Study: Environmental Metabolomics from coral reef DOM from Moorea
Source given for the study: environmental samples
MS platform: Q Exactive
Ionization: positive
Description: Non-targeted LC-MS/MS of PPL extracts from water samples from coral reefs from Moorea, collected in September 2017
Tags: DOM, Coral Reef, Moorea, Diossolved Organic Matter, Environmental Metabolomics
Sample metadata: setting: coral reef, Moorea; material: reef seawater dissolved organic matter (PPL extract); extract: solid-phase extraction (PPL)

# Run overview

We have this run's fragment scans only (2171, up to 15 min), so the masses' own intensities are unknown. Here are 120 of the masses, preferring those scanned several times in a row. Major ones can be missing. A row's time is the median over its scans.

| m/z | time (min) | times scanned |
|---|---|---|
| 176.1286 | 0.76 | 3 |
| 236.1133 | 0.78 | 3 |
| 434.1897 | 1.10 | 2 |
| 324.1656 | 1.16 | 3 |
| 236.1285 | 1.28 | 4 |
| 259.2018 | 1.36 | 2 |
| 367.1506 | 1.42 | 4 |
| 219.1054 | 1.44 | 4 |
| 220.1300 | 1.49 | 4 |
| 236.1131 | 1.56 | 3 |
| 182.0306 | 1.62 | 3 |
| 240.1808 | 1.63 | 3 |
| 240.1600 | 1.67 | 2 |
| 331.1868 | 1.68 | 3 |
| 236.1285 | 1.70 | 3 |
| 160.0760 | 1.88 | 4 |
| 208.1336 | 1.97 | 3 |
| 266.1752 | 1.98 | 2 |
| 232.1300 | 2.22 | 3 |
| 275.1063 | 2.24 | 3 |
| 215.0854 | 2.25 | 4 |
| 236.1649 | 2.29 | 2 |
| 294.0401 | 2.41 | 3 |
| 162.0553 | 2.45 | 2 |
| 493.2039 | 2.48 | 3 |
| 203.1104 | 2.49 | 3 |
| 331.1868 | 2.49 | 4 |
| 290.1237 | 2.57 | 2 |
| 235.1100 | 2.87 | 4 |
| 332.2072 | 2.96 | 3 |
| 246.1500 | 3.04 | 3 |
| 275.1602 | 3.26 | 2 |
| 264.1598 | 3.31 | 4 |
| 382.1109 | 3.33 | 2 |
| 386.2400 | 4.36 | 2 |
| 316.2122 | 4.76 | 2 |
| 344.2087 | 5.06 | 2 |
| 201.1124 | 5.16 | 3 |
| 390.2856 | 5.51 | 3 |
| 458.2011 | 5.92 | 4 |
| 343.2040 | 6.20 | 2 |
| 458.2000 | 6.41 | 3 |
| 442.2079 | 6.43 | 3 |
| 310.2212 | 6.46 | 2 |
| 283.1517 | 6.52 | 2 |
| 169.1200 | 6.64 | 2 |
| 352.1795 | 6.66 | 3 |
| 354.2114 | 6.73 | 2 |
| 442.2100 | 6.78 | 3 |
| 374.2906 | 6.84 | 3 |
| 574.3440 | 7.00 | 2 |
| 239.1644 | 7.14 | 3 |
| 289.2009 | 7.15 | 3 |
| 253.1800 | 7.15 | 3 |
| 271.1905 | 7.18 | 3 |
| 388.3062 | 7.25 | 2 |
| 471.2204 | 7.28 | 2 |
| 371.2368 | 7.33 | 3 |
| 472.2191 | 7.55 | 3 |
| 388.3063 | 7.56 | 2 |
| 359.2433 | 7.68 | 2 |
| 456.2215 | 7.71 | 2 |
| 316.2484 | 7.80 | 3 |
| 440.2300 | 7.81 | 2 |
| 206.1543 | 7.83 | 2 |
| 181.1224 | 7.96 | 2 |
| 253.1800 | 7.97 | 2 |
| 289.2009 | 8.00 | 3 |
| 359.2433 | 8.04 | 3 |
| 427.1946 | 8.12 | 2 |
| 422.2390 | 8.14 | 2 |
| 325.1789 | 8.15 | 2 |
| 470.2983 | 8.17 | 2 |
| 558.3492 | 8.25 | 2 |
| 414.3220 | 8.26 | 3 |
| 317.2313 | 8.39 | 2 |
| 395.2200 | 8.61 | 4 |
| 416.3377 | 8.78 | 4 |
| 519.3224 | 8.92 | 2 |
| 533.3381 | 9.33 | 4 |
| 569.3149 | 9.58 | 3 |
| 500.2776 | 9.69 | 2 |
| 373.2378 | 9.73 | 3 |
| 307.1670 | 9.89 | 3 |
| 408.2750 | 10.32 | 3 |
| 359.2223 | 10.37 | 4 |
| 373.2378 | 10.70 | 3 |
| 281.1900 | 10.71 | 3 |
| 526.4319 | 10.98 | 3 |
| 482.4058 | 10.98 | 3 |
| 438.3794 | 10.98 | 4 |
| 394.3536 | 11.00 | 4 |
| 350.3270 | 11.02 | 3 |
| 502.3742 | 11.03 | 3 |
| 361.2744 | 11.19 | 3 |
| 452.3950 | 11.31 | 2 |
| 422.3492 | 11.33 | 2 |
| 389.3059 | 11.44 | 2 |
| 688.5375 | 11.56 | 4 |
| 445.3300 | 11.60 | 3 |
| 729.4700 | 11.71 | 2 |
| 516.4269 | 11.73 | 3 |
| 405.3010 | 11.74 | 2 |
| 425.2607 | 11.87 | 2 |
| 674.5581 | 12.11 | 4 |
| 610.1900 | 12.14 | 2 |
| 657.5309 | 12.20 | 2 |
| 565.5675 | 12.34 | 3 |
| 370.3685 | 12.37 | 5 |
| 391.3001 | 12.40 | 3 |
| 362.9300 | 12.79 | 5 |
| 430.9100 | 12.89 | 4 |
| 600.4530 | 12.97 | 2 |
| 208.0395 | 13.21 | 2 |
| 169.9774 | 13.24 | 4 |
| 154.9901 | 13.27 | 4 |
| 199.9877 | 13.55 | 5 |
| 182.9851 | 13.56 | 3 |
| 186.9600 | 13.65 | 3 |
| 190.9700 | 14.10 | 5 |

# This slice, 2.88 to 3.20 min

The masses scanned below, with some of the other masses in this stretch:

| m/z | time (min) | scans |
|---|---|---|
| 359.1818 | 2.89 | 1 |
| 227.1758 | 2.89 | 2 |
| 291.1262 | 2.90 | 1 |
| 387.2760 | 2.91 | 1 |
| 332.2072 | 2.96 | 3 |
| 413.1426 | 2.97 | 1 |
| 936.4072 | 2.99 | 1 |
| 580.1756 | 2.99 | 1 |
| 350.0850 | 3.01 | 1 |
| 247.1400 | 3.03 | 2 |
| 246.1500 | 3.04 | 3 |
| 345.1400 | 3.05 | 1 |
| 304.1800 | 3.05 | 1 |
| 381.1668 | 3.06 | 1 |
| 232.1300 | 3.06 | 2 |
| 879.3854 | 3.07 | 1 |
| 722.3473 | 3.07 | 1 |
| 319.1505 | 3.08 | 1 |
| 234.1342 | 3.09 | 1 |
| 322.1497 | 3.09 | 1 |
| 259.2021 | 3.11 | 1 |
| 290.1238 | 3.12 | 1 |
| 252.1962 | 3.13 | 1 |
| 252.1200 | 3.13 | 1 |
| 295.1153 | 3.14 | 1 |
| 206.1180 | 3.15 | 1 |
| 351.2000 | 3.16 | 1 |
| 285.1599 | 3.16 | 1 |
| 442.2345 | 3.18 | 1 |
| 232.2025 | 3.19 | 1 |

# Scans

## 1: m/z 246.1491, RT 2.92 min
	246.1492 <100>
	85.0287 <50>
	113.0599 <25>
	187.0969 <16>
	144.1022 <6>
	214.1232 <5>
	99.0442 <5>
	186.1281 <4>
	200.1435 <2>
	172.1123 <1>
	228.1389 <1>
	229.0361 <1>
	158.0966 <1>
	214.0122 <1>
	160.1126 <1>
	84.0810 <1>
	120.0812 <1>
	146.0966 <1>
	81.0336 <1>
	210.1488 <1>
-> Likely formula C15H19NO2 ([M+H]+, ion C15H20NO2+).

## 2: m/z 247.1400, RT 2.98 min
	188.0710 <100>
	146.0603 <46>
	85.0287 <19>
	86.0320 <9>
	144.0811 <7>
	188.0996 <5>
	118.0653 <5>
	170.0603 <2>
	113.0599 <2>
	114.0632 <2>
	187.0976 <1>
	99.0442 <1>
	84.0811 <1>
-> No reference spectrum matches. No confident formula. Small ions: 85.0287 C4H5O2+.

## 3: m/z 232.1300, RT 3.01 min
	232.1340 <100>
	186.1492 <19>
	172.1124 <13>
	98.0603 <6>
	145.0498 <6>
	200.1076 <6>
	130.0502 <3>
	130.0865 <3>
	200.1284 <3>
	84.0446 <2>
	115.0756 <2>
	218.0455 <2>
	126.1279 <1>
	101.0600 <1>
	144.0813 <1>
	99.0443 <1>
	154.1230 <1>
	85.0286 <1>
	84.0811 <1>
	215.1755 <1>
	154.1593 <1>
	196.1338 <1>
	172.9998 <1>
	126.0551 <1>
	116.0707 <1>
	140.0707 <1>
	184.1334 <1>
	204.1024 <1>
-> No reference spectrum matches. No confident formula. Small ions: 145.0498 C6H9O4+, 130.0865 C6H12NO2+, 130.0502 C5H8NO3+, 98.0603 C5H8NO+, 84.0446 C4H6NO+.

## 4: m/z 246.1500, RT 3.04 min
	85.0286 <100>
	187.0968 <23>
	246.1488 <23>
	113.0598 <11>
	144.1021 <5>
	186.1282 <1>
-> Tentative composition C15H20NO2+.

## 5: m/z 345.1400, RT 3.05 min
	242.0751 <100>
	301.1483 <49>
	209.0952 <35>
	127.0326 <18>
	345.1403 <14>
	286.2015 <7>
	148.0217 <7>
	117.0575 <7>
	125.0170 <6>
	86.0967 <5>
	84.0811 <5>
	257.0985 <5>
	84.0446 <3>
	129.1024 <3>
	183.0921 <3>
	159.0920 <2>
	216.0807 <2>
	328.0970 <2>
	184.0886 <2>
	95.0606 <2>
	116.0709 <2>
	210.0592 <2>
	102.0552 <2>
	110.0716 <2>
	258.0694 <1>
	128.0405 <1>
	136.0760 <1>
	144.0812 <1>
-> Fragments: 301.1483 C16H21N4S+, 242.0751 C13H12N3S+, 148.0217 C8H6NS+, 127.0326 C5H7N2S+. Tentative composition C17H21N4O2S+.
Possible structures for C17H21N4O2S [M]+ (probability):
C[N+](C)(C)C(Cc1cnc(Sc2c[nH]c3ccccc23)[nH]1)C(=O)O (in silico) 15%
something else 85%

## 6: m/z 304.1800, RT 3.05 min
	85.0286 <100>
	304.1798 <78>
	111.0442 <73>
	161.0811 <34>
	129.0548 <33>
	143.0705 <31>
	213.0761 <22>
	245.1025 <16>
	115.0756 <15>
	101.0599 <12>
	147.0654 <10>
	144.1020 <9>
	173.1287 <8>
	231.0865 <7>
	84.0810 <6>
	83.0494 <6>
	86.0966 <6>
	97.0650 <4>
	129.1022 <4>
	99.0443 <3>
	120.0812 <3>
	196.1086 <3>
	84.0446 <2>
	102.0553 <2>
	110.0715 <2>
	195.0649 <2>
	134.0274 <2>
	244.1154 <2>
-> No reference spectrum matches. No confident formula. Small ions: 144.1020 C7H14NO2+, 115.0756 C6H11O2+, 111.0442 C6H7O2+, 101.0599 C5H9O2+, 85.0286 C4H5O2+.

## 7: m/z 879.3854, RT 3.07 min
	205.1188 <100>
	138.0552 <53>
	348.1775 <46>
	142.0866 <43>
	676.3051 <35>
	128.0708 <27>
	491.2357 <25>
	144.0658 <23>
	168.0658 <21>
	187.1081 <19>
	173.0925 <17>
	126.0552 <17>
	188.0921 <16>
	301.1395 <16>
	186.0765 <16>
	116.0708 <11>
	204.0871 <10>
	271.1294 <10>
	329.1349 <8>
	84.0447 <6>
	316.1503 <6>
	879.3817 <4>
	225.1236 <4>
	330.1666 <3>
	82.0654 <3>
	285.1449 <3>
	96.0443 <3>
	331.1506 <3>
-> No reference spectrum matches. No confident formula. Neutral losses: C8H13NO5 to 676.3051. Small ions: 168.0658 C8H10NO3+, 144.0658 C6H10NO3+, 142.0866 C7H12NO2+, 138.0552 C7H8NO2+, 128.0708 C6H10NO2+.

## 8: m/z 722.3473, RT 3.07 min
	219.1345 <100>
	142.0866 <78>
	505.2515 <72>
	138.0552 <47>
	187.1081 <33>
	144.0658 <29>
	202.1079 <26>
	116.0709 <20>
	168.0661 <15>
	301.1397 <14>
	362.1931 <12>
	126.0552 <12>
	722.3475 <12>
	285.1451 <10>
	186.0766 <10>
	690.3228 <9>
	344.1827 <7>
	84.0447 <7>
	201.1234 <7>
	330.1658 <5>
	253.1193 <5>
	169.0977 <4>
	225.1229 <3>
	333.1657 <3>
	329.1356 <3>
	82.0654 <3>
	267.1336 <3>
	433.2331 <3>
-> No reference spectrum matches. Tentative formulas, best first: C33H53N3NaO13+ 0.23. Small ions: 168.0661 C8H10NO3+, 144.0658 C6H10NO3+, 142.0866 C7H12NO2+, 138.0552 C7H8NO2+, 116.0709 C5H10NO2+.

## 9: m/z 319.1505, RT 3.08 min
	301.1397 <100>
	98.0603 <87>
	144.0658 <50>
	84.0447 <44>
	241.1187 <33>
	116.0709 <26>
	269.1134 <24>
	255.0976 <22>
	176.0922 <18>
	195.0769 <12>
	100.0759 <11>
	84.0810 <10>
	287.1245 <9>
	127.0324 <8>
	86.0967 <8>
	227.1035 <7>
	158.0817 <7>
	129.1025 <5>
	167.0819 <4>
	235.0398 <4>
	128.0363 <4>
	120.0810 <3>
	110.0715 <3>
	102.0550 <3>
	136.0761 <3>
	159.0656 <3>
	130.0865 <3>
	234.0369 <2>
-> Likely formula C13H22N2O7 ([M+H]+, ion C13H23N2O7+).
Possible structures for C13H22N2O7 [M+H]+ (probability):
COC(=O)CCC(N)C(=O)NC(CCC(=O)OC)C(=O)OC 27%
COC(=O)CCC(NC(=O)CCC(N)C(=O)OC)C(=O)OC 6%
something else 67%

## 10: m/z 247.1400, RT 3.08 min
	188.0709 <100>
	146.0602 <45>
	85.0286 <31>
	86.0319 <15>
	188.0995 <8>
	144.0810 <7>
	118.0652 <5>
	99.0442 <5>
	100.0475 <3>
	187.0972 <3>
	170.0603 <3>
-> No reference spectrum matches. No confident formula. Small ions: 85.0286 C4H5O2+.

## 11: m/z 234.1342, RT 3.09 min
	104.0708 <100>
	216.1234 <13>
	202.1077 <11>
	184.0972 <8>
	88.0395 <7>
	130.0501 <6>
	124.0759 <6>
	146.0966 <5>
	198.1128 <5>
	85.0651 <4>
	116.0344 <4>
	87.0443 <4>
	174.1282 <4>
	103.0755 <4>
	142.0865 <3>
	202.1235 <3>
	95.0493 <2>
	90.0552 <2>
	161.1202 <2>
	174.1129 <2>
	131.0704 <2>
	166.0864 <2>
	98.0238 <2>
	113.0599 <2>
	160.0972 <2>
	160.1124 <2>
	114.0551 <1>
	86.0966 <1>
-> Tentatively Methyl pantothenate, COC(=O)CCNC(=O)C(O)C(C)(C)CO (C10H19NO5, [M+H]+). Likely class: Carboxylic acids and derivatives.
Possible structures for C10H19NO5 [M+H]+ (probability):
Methyl pantothenate, COC(=O)CCNC(=O)C(O)C(C)(C)CO 64%
something else 36%

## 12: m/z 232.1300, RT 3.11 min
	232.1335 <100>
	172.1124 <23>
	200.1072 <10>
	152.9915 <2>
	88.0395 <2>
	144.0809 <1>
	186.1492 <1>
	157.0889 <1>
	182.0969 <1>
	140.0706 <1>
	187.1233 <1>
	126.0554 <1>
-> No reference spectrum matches. No confident formula. Small ions: 88.0395 C3H6NO2+.

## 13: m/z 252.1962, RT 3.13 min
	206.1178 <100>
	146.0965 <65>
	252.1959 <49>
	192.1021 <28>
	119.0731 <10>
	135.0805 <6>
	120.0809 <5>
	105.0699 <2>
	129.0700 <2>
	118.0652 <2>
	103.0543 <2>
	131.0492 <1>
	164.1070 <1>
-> The ion is C15H26NO2+. A better scan would help confirm this. Much of the strong signal is not assigned to this ion.

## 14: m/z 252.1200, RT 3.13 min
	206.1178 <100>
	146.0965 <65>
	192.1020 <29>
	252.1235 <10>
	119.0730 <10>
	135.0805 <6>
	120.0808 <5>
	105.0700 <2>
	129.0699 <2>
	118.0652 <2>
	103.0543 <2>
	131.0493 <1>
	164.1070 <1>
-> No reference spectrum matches. No confident formula.

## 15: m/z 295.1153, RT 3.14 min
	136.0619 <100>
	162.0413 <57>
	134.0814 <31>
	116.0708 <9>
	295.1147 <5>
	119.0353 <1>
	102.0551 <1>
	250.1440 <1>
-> Peaks explained: 162.0413 C6H4N5O+, 136.0619 C5H6N5+, 134.0814 C5H12NO3+, 116.0708 C5H10NO2+. Likely formula C11H14N6O4 ([M+H]+, ion C11H15N6O4+).
Possible structures for C11H14N6O4 [M+H]+ (probability):
COC(=O)C(NC(=O)Nc1ncnc2nc[nH]c12)C(C)O (in silico) 21%
something else 79%

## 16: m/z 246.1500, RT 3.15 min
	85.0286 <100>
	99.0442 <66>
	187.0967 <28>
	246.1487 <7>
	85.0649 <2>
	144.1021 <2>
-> Tentative composition C15H20NO2+.

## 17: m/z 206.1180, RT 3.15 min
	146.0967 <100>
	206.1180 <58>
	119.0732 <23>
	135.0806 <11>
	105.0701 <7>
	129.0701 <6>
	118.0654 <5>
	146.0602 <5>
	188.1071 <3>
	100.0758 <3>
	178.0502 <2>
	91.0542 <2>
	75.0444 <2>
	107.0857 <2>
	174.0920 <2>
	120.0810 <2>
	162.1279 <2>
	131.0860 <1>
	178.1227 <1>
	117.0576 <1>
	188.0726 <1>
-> The ion is C12H16NO2+.

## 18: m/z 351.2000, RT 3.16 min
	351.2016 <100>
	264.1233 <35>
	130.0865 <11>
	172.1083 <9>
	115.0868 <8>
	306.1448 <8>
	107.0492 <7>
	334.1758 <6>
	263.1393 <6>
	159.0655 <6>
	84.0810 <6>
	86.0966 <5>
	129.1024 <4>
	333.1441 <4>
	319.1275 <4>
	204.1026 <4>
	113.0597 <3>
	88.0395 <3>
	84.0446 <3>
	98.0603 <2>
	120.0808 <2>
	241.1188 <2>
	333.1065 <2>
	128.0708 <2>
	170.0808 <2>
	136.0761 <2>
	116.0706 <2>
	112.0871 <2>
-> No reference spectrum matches. Tentative formulas, best first: C15H28N4NaO4+ 0.36. Small ions: 172.1083 C7H14N3O2+, 159.0655 C7H11O4+, 130.0865 C6H12NO2+, 115.0868 C5H11N2O+, 107.0492 C7H7O+.

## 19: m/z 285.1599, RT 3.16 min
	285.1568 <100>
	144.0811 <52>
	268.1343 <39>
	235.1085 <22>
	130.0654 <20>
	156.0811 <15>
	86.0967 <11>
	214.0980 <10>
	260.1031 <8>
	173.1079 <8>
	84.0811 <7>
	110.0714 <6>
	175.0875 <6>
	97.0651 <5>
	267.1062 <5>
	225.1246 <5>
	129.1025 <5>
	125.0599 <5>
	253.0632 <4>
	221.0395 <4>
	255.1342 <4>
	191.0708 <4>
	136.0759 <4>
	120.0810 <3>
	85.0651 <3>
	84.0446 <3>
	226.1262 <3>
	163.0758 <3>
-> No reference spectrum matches. No confident formula. Neutral losses: NH3 to 268.1343. Small ions: 173.1079 C11H13N2+, 156.0811 C11H10N+, 144.0811 C10H10N+, 130.0654 C9H8N+, 86.0967 C5H12N+.

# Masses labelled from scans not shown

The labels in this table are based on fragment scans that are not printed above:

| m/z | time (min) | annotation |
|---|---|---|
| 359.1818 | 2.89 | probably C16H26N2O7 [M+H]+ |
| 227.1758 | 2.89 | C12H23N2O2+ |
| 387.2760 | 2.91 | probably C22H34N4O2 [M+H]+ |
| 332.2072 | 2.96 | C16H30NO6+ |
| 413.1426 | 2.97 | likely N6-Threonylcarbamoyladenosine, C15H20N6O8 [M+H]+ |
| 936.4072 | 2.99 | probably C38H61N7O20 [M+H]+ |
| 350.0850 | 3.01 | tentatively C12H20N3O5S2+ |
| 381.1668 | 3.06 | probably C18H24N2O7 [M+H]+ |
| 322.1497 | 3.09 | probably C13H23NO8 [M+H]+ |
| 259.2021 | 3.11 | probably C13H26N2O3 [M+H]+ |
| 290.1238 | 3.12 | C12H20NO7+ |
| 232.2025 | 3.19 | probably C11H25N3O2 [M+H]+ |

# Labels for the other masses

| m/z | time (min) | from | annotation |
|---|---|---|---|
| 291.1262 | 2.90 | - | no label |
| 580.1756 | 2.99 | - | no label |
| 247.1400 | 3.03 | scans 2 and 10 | no label |
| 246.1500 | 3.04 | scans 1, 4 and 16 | probably C15H19NO2 [M+H]+ |
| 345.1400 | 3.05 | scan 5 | tentatively C17H21N4O2S+ |
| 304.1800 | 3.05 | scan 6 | no label |
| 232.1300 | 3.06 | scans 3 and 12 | no label |
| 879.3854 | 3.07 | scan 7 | no label |
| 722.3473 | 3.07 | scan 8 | no label |
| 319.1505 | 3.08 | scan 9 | probably C13H22N2O7 [M+H]+ |
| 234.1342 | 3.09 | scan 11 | tentatively Methyl pantothenate, C10H19NO5 [M+H]+ |
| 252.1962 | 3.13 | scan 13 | probably C15H26NO2+ (the spectrum may be mixed) |
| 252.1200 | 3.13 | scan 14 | no label |
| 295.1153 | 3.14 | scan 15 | probably C11H14N6O4 [M+H]+ |
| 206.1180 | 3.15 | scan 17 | C12H16NO2+ |
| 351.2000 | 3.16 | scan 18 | no label |
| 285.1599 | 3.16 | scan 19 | no label |
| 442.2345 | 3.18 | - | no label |